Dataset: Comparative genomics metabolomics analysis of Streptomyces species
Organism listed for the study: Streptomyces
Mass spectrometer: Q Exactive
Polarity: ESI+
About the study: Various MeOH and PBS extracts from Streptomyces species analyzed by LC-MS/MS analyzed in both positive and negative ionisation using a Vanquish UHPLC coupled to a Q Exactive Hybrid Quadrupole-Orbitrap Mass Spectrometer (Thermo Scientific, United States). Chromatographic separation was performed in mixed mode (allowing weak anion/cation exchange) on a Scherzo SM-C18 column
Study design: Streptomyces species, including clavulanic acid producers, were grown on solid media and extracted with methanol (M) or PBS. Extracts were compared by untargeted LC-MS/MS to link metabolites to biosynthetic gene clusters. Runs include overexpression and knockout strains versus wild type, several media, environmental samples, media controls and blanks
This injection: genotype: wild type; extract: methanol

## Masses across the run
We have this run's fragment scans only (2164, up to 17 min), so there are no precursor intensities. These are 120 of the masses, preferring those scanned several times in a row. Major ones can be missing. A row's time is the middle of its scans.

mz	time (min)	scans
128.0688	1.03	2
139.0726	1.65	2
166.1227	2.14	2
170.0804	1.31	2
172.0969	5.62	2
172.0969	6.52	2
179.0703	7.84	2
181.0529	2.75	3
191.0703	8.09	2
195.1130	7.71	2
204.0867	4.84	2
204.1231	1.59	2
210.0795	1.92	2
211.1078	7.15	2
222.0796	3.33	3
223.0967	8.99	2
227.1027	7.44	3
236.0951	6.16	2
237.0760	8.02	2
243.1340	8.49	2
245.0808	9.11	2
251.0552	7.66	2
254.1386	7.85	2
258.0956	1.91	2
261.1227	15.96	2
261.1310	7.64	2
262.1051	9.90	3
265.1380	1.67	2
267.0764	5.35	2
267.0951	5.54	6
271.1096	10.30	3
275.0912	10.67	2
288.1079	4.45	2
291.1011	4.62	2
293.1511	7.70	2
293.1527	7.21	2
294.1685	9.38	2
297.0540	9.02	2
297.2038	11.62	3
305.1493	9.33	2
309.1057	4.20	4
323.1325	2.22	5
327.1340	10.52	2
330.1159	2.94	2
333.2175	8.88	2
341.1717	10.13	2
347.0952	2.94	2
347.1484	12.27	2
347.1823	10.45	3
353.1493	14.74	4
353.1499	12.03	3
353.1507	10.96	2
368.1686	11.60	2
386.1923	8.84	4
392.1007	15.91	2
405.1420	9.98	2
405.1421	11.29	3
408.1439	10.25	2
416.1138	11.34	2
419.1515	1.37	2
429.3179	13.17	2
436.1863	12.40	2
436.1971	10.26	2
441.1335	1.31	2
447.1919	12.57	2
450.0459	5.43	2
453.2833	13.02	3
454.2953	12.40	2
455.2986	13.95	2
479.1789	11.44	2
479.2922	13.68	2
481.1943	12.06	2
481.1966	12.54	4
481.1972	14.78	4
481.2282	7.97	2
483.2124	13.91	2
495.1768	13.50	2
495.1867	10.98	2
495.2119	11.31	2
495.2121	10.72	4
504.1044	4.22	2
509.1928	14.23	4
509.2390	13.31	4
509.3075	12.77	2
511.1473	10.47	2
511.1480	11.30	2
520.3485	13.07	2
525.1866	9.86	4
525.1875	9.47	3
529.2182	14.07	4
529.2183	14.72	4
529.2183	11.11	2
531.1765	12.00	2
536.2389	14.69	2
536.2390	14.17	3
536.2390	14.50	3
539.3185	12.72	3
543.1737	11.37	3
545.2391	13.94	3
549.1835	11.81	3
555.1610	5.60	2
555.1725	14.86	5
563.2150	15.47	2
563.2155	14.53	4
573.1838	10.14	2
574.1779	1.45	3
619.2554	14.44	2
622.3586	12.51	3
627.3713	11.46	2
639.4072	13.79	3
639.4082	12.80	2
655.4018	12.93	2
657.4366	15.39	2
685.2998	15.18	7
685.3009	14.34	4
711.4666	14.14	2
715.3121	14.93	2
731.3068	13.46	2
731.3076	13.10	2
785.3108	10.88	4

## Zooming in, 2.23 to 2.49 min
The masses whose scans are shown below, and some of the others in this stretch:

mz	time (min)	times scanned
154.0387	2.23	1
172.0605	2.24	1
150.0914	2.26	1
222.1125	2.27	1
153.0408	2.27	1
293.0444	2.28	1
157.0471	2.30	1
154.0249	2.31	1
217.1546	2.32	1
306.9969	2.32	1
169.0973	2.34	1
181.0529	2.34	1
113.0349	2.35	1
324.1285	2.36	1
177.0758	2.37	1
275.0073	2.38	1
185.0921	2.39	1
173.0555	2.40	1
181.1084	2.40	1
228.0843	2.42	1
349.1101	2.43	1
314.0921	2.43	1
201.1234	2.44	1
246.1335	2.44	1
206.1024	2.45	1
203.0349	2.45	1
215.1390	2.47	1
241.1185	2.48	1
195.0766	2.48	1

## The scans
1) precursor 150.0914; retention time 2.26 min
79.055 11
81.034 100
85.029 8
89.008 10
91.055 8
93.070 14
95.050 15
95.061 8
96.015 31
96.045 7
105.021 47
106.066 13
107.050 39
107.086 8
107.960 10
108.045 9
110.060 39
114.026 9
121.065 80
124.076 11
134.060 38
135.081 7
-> The ion is C9H12NO+.
Peak formulas, by exact mass: 79.055 C6H7+ | 81.034 C5H5O+ | 91.055 C7H7+ | 93.070 C7H9+ | 95.050 C6H7O+ | 96.045 C5H6NO+ | 106.066 C7H8N+ | 107.050 C7H7O+ | 107.086 C8H11+ | 108.045 C6H6NO+ | 110.060 C6H8NO+ | 121.065 C8H9O+ | 124.076 C7H10NO+ | 134.060 C8H8NO+

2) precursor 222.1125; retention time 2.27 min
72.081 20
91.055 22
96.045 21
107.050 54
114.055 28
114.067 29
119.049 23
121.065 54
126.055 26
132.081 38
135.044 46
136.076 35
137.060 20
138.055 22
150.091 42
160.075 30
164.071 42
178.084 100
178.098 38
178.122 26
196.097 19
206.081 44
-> Ion C12H16NO3+, likely [M+H]+ of C12H15NO3; structure open.
Peak formulas, by exact mass: 72.081 C4H10N+ | 91.055 C7H7+ | 96.045 C5H6NO+ | 107.050 C7H7O+ | 114.055 C5H8NO2+ | 119.049 C8H7O+ | 121.065 C8H9O+ | 126.055 C6H8NO2+ | 132.081 C9H10N+ | 135.044 C8H7O2+ | 136.076 C8H10NO+ | 137.060 C8H9O2+ | 138.055 C7H8NO2+ | 150.091 C9H12NO+ | 160.075 C10H10NO+ | 164.071 C9H10NO2+ | 178.122 C11H16NO+ | 196.097 C10H14NO3+ | 206.081 C11H12NO3+

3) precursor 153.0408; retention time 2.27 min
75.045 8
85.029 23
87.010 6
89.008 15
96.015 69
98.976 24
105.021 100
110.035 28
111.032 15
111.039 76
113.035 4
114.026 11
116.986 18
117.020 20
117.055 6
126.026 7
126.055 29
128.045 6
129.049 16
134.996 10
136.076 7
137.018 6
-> Ion C5H5N4O2+, likely [M+H]+ of C5H4N4O2; structure open. Much of the strong signal is not assigned to this ion.

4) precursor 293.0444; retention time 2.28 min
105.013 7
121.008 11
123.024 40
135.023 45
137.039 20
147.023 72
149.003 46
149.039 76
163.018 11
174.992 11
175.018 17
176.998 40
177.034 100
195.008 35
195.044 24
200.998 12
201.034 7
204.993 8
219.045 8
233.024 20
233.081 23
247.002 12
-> Tentative composition C17H9O5+.
Peak formulas, by exact mass: 195.044 C13H7O2+

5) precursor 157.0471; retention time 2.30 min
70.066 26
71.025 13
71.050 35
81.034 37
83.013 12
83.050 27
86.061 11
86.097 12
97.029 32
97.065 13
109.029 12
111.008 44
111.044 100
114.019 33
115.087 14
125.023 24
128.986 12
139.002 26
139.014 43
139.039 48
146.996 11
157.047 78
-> By mass alone: 114.019 C4H4NO3+, 111.008 C5H3O3+, 83.013 C4H3O2+. No formula scored well. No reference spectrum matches.

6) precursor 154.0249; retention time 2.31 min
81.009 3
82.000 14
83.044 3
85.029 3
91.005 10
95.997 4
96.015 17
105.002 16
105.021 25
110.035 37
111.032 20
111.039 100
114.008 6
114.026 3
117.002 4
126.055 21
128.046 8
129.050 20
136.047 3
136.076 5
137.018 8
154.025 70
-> Tentative composition C5H4N3O3+. The call may need more than this one scan.

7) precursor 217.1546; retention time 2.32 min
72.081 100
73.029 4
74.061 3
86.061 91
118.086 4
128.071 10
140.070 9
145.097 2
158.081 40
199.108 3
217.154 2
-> Ion C10H21N2O3+, likely [M+H]+ of C10H20N2O3; structure open. Likely class: Carboxylic acids and derivatives.
Peak formulas, by exact mass: 72.081 C4H10N+ | 73.029 C3H5O2+ | 86.061 C4H8NO+ | 128.071 C6H10NO2+ | 140.070 C7H10NO2+ | 158.081 C7H12NO3+ | 217.154 precursor

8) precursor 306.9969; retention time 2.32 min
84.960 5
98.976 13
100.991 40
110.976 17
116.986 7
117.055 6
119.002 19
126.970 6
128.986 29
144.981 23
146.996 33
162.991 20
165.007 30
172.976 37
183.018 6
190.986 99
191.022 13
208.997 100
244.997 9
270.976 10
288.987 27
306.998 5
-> Likely calcium adduct ion: CaC8H11O10+.

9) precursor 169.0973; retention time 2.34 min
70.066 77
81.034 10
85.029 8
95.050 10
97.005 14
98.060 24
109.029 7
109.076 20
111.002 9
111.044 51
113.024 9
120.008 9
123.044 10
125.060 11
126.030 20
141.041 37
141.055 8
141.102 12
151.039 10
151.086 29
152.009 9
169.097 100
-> Ion C8H13N2O2+, likely [M+H]+ of C8H12N2O2; structure open.
Candidates for C8H12N2O2 [M+H]+, with the chance of each: Cyclo(-Ala-Pro), CC1N=C(O)C2CCCN2C1=O, p=20% | not listed, p=80%
Peak formulas, by exact mass: 70.066 C4H8N+ | 81.034 C5H5O+ | 85.029 C4H5O2+ | 95.050 C6H7O+ | 98.060 C5H8NO+ | 109.029 C6H5O2+ | 109.076 C6H9N2+ | 111.044 C6H7O2+ | 123.044 C7H7O2+ | 125.060 C7H9O2+ | 141.102 C7H13N2O+ | 151.086 C8H11N2O+ | 169.097 precursor

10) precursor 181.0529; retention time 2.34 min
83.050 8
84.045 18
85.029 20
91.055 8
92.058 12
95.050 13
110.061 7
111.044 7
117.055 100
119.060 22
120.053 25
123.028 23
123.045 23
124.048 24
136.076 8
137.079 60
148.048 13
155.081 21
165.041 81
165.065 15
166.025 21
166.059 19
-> Tentative composition C6H13O4S+. The call may need more than this one scan. Much of the strong signal is not assigned to this ion.

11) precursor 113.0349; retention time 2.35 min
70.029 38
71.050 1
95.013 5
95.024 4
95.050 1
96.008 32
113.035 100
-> The ion is C4H5N2O2+. Likely class: Diazines.
Peak formulas, by exact mass: 70.029 C3H4NO+ | 95.024 C4H3N2O+ | 96.008 C4H2NO2+ | 113.035 precursor

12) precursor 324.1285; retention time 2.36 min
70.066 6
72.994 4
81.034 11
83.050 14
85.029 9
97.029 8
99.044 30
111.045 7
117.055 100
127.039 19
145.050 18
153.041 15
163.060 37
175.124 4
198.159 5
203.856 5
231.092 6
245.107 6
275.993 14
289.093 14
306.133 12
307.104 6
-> Tentative composition C12H22NO9+.
Peak formulas, by exact mass: 70.066 C4H8N+ | 81.034 C5H5O+ | 83.050 C5H7O+ | 85.029 C4H5O2+ | 97.029 C5H5O2+ | 99.044 C5H7O2+ | 111.045 C6H7O2+ | 117.055 C5H9O3+ | 127.039 C6H7O3+ | 145.050 C6H9O4+ | 153.041 C4H9O6+ | 163.060 C6H11O5+ | 289.093 C12H17O8+

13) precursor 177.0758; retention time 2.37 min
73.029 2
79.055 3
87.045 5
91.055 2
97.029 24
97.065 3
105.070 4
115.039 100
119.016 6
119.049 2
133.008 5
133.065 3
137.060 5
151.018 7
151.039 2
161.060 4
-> Ion C7H13O5+, likely [M+H]+ of C7H12O5; structure open.
Candidates for C7H12O5 [M+H]+, with the chance of each: CC1OC2OC(CO)C(O)C2O1, p=10% | 2-hydroxyethyl 3,4-dihydroxy-2-methylidenebutanoate, C=C(C(=O)OCCO)C(O)CO, p=5% | not listed, p=85%
Peak formulas, by exact mass: 87.045 C4H7O2+ | 97.029 C5H5O2+ | 115.039 C5H7O3+

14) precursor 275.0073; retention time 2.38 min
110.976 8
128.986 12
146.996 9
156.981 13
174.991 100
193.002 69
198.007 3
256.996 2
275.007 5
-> Likely metal adduct ion.

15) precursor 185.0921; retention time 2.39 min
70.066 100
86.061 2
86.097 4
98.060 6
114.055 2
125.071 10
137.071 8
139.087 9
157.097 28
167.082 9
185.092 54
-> Ion C8H13N2O3+, likely [M+H]+ of C8H12N2O3; structure open.
Candidates for C8H12N2O3 [M+H]+, with the chance of each: O=C1NC(CO)C(=O)N2CCCC12, p=17% | not listed, p=83%
Peak formulas, by exact mass: 70.066 C4H8N+ | 86.097 C5H12N+ | 98.060 C5H8NO+ | 125.071 C6H9N2O+ | 137.071 C7H9N2O+ | 139.087 C7H11N2O+ | 157.097 C7H13N2O2+ | 167.082 C8H11N2O2+ | 185.092 precursor

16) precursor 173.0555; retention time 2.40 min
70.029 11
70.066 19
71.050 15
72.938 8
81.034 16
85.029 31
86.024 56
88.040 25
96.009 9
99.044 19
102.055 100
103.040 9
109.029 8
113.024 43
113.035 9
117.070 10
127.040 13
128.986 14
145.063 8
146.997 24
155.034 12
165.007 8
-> Tentative composition C6H9N2O4+.
Peak formulas, by exact mass: 70.029 C3H4NO+ | 70.066 C4H8N+ | 71.050 C4H7O+ | 81.034 C5H5O+ | 85.029 C4H5O2+ | 86.024 C3H4NO2+ | 88.040 C3H6NO2+ | 96.009 C4H2NO2+ | 99.044 C5H7O2+ | 102.055 C4H8NO2+ | 103.040 C4H7O3+ | 113.024 C5H5O3+ | 113.035 C4H5N2O2+

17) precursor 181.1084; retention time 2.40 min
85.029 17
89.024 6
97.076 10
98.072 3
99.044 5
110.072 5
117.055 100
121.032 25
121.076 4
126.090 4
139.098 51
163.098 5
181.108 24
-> Tentative composition C8H13N4O+. The call may need more than this one scan. Much of the strong signal is not assigned to this ion.

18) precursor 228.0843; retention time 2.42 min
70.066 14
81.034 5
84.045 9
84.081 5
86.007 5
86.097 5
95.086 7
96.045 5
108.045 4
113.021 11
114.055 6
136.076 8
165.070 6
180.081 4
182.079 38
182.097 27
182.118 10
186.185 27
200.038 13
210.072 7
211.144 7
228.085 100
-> Ion C8H15NNaO5+, likely [M+Na]+ of C8H15NO5; structure open. Another ion of the same compound would help confirm this.
Peak formulas, by exact mass: 70.066 C4H8N+ | 81.034 C5H5O+ | 84.045 C4H6NO+ | 84.081 C5H10N+ | 86.097 C5H12N+ | 95.086 C7H11+ | 96.045 C5H6NO+ | 108.045 C6H6NO+ | 113.021 C3H6NaO3+ | 114.055 C5H8NO2+ | 136.076 C8H10NO+ | 182.079 C7H13NNaO3+ | 228.085 precursor

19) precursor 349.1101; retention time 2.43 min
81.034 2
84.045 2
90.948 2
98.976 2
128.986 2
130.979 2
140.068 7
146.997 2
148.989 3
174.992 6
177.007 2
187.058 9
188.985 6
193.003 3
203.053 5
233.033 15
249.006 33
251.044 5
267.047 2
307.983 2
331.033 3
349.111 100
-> Mass differences fit C6H10O4 to 203.053, C6H10O5 to 187.058. By mass alone: 81.034 C5H5O+. No formula scored well. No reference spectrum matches.

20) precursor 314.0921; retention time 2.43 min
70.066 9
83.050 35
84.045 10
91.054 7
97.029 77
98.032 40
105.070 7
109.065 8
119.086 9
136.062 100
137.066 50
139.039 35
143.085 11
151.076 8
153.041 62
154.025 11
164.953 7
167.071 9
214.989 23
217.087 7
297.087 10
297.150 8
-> [M+H]+ of C11H15N5O4S; a weak lead is 5'-Deoxy-5'-(methylsulfinyl)adenosine, C[S+]([O-])CC1OC(n2cnc3c(N)ncnc32)C(O)C1O or something close to it. Likely class: 5'-deoxyribonucleosides. A better scan would help confirm this.
Candidates for C11H15N5O4S [M+H]+, with the chance of each: 5'-Deoxy-5'-(methylsulfinyl)adenosine, C[S+]([O-])CC1OC(n2cnc3c(N)ncnc32)C(O)C1O, p=32% | not listed, p=68%
Peak formulas, by exact mass: 70.066 C4H8N+ | 83.050 C5H7O+ | 84.045 C4H6NO+ | 91.054 C7H7+ | 97.029 C5H5O2+ | 105.070 C8H9+ | 109.065 C7H9O+ | 136.062 C5H6N5+ | 139.039 C7H7O3+ | 153.041 C5H5N4O2+ | 154.025 C5H4N3O3+

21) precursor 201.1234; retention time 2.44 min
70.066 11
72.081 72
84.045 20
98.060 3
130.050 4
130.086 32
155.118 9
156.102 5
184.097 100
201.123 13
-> Ion C9H17N2O3+, likely [M+H]+ of C9H16N2O3; structure open.
Candidates for C9H16N2O3 [M+H]+, with the chance of each: 2-amino-5-oxo-5-pyrrolidin-1-ylpentanoic acid, NC(CCC(=O)N1CCCC1)C(=O)O (in silico), p=19% | not listed, p=81%
Peak formulas, by exact mass: 70.066 C4H8N+ | 72.081 C4H10N+ | 84.045 C4H6NO+ | 130.050 C5H8NO3+ | 130.086 C6H12NO2+ | 155.118 C8H15N2O+ | 156.102 C8H14NO2+ | 184.097 C9H14NO3+ | 201.123 precursor

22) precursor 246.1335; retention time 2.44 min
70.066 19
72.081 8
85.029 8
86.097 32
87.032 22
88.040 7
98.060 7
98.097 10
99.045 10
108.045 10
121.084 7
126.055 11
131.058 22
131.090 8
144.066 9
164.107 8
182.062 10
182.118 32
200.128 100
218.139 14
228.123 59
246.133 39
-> The ion is C11H20NO5+. Likely class: Carboxylic acids and derivatives.
Peak formulas, by exact mass: 70.066 C4H8N+ | 72.081 C4H10N+ | 85.029 C4H5O2+ | 86.097 C5H12N+ | 88.040 C3H6NO2+ | 98.060 C5H8NO+ | 98.097 C6H12N+ | 99.045 C5H7O2+ | 108.045 C6H6NO+ | 126.055 C6H8NO2+ | 144.066 C6H10NO3+ | 164.107 C10H14NO+ | 182.118 C10H16NO2+ | 200.128 C10H18NO3+ | 218.139 C10H20NO4+ | 228.123 C11H18NO4+ | 246.133 precursor

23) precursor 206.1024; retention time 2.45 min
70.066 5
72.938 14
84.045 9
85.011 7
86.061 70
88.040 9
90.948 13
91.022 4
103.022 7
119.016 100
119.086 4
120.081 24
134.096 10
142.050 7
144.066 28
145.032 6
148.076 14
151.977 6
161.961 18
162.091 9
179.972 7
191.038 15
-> Appears at about the same time as scan 18, and together they fit one molecule, C8H15NO5, as [M+Na]+ there and [M+H]+ here. The ion is then C8H16NO5+.

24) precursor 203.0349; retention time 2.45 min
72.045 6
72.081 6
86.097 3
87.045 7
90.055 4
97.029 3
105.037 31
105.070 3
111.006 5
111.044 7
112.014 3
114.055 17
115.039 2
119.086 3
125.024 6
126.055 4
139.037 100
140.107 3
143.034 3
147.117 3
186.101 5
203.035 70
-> By mass alone: 125.024 C6H5O3+, 114.055 C5H8NO2+. No formula scored well. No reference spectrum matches.

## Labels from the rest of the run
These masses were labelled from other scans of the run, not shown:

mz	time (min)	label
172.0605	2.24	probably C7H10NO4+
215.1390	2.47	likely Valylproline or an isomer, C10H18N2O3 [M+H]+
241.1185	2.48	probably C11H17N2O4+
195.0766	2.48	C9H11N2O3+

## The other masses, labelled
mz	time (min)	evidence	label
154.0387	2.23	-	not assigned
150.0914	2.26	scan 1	C9H12NO+
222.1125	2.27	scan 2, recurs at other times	probably C12H15NO3 [M+H]+ (perhaps background, or a peak's tail)
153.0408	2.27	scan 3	probably C5H4N4O2 [M+H]+ (the spectrum may be mixed)
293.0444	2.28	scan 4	tentatively C17H9O5+
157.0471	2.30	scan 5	not assigned
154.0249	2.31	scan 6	tentatively C5H4N3O3+
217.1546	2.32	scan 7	probably C10H20N2O3 [M+H]+
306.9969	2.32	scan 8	probably a calcium adduct ion
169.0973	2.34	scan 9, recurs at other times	probably C8H12N2O2 [M+H]+ (perhaps background, or a peak's tail)
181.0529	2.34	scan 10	tentatively C6H13O4S+ (the spectrum may be mixed)
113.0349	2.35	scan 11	C4H5N2O2+
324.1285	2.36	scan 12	tentatively C12H22NO9+
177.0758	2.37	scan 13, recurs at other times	probably C7H12O5 [M+H]+ (perhaps background, or a peak's tail)
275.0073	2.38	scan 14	probably a metal adduct ion
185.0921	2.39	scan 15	probably C8H12N2O3 [M+H]+
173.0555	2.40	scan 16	tentatively C6H9N2O4+
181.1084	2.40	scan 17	tentatively C8H13N4O+ (the spectrum may be mixed)
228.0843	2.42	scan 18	probably C8H15NO5 [M+Na]+
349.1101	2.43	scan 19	not assigned
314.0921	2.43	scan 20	tentatively 5'-Deoxy-5'-(methylsulfinyl)adenosine or an isomer, C11H15N5O4S [M+H]+
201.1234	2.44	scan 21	probably C9H16N2O3 [M+H]+
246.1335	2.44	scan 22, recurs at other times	C11H20NO5+ (perhaps background, or a peak's tail)
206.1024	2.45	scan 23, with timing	probably [M+H]+ of the molecule that gives 228.0843 (C8H15NO5)
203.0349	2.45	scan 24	not assigned

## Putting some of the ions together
- At 2.42 min, 2 masses probably come from one molecule, C8H15NO5: 228.0843 [M+Na]+ and 206.1024 [M+H]+.